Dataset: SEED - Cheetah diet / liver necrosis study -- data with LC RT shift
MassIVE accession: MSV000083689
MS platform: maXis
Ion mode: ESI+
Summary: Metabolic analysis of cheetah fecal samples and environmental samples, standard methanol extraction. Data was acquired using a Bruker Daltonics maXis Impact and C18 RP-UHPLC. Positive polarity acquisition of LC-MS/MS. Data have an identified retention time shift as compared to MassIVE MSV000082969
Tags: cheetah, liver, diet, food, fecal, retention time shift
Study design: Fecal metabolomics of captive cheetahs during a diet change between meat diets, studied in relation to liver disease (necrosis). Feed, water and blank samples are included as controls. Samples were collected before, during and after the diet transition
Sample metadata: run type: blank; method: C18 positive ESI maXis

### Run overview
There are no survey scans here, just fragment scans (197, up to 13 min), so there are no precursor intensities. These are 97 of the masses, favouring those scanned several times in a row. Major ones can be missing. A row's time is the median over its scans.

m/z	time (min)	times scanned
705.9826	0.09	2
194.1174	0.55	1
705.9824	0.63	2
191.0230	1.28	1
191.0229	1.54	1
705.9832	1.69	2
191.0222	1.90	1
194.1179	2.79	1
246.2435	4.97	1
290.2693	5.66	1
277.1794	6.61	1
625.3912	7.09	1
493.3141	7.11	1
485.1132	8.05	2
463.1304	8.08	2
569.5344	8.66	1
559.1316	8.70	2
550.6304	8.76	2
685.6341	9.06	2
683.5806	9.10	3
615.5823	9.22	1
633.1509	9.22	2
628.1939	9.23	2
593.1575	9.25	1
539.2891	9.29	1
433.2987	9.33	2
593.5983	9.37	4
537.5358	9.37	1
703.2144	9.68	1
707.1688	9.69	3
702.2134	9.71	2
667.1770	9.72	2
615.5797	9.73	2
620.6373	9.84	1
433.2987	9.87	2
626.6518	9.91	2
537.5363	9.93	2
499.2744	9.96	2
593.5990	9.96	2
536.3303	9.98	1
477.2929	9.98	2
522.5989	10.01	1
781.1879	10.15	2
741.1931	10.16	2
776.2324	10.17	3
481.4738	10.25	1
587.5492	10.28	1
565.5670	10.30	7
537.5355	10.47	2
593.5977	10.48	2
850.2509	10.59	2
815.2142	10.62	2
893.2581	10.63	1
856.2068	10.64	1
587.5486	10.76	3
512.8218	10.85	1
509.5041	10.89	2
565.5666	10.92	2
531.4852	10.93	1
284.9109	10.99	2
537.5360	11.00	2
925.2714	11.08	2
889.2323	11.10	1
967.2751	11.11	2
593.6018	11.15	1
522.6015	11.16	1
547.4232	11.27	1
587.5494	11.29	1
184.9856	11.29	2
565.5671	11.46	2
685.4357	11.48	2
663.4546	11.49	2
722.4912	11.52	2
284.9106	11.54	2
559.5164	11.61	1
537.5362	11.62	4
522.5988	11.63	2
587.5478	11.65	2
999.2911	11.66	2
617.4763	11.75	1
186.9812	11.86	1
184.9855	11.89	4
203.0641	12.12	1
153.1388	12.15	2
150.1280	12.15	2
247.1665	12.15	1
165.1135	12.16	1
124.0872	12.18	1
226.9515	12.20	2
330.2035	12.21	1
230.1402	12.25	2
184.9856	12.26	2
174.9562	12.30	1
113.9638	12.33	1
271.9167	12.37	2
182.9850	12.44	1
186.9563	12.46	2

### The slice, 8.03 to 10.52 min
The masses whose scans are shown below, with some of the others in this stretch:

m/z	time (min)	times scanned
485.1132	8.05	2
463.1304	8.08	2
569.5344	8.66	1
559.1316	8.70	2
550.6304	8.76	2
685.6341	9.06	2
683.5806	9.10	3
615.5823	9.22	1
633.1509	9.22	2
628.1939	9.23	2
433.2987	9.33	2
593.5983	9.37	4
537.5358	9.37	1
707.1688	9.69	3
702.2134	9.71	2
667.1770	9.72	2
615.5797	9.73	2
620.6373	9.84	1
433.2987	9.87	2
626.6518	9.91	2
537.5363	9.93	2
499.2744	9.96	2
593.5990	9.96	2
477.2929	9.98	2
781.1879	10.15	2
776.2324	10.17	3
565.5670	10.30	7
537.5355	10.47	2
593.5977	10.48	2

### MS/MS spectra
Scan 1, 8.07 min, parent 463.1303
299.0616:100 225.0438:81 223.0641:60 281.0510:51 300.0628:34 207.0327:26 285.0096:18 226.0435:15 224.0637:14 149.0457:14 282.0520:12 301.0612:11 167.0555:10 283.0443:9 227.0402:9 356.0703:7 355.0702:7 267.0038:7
Formula: undetermined. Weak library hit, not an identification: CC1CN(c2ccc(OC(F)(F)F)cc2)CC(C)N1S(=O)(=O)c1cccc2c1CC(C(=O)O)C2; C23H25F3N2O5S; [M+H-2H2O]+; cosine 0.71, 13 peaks.

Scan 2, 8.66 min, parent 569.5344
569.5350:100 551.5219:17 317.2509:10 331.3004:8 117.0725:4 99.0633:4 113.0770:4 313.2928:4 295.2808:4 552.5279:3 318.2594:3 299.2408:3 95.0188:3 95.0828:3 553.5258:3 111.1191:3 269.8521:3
Reads as inorganic or metal-containing ion. A better scan would help confirm this. Estimated probability 0.77.

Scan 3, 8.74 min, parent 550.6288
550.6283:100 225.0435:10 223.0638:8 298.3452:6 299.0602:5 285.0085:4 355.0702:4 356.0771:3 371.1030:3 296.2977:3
Reads as siloxane background ion. Estimated probability 0.95.

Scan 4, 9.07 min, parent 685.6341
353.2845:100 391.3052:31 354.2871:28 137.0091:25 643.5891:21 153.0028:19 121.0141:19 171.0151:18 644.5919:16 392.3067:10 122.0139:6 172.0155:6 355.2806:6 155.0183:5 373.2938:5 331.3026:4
Precursor loses C3H6 to 643.5891. Tentative formulas, best first: C42H85O6+, score 0.41. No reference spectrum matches.

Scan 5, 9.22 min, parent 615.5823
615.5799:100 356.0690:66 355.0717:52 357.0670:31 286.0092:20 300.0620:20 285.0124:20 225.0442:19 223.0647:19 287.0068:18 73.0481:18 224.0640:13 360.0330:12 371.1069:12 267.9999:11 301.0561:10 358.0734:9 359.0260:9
Best ion formula, uncertain: C38H76N2NaO2+. Another ion of the same compound would help confirm this. Much of the strong signal is not assigned to this ion.

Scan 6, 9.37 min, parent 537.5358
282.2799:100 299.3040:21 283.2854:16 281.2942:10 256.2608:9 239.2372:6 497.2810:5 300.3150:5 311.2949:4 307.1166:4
Tentatively N-[2-(hexadecanoylamino)ethyl]hexadecanamide, CCCCCCCCCCCCCCCC(=O)NCCNC(=O)CCCCCCCCCCCCCCC or a related isomer (C34H68N2O2, [M+H]+). Estimated probability 0.67.
Assigned peaks:
- 239.2372: C16H31O+
- 281.2942: C18H37N2+
- 282.2799: C18H36NO+
- 311.2949: C20H39O2+

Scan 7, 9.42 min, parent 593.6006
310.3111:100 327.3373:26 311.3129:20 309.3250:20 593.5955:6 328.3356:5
Likely CCCCCCCCCCCCCCCCCC(=O)NCCNC(=O)CCCCCCCCCCCCCCCCC or a close isomer (C38H76N2O2, [M+H]+). Estimated probability 0.75. Likely class: Fatty Acyls.
Assigned peaks:
- 309.3250: C20H41N2+
- 310.3111: C20H40NO+
- 327.3373: C20H43N2O+
- 593.5955: precursor

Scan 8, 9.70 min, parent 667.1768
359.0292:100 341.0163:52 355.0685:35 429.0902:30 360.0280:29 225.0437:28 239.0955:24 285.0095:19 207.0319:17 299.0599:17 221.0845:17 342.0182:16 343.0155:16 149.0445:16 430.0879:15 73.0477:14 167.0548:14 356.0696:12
Reads as siloxane background ion. Estimated probability 0.95.

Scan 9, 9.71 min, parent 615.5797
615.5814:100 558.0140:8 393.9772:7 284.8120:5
Ion formula C38H76N2NaO2+; adduct and structure open. Another ion of the same compound would help confirm this.

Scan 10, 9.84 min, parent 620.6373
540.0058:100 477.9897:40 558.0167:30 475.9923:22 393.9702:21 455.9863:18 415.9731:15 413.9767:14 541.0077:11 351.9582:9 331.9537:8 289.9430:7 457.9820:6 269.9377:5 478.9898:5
Reads as inorganic or metal-containing ion. A better scan would help confirm this. Estimated probability 0.63.

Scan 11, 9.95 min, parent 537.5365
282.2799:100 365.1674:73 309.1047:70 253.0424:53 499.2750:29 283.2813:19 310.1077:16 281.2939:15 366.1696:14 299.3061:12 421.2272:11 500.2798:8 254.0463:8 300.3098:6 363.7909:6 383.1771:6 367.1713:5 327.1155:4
Likely N-[2-(hexadecanoylamino)ethyl]hexadecanamide, CCCCCCCCCCCCCCCC(=O)NCCNC(=O)CCCCCCCCCCCCCCC or a close isomer (C34H68N2O2, [M+H]+). Much of the strong signal is not assigned to this ion.

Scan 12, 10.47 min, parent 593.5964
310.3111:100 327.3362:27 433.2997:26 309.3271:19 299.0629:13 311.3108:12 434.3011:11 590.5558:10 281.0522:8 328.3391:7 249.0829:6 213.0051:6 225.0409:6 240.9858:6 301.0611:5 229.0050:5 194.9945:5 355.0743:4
Tentatively CCCCCCCCCCCCCCCCCC(=O)NCCNC(=O)CCCCCCCCCCCCCCCCC or a related isomer (C38H76N2O2, [M+H]+). Estimated probability 0.65. Likely class: Fatty Acyls. A better scan would help confirm this.
Assigned peaks:
- 309.3271: C20H41N2+
- 310.3111: C20H40NO+
- 327.3362: C20H43N2O+

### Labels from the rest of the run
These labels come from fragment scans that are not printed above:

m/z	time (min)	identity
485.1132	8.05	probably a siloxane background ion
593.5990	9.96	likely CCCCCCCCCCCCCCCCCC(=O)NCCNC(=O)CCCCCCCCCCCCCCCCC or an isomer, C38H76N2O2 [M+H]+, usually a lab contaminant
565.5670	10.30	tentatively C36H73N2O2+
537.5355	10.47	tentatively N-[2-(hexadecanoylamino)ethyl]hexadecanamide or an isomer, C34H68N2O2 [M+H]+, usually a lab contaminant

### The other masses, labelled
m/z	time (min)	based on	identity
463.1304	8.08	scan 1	unknown
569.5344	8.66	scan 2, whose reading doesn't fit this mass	unknown
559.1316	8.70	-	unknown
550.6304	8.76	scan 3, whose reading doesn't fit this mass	unknown
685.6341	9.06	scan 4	unknown
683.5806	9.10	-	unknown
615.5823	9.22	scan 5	tentatively C38H76N2NaO2+ (the spectrum may be mixed)
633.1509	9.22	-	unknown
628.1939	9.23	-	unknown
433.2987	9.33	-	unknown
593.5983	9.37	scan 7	likely CCCCCCCCCCCCCCCCCC(=O)NCCNC(=O)CCCCCCCCCCCCCCCCC or an isomer, C38H76N2O2 [M+H]+, usually a lab contaminant
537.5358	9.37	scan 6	tentatively N-[2-(hexadecanoylamino)ethyl]hexadecanamide or an isomer, C34H68N2O2 [M+H]+, usually a lab contaminant
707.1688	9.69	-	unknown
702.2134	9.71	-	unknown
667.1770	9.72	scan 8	probably a siloxane background ion
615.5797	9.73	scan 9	probably C38H76N2NaO2+
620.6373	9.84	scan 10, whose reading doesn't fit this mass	unknown
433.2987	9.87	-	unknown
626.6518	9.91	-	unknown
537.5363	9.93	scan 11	likely N-[2-(hexadecanoylamino)ethyl]hexadecanamide or an isomer, C34H68N2O2 [M+H]+ (the spectrum may be mixed), usually a lab contaminant
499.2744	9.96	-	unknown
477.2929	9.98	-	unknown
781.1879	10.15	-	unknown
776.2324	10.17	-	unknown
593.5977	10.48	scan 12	tentatively CCCCCCCCCCCCCCCCCC(=O)NCCNC(=O)CCCCCCCCCCCCCCCCC or an isomer, C38H76N2O2 [M+H]+, usually a lab contaminant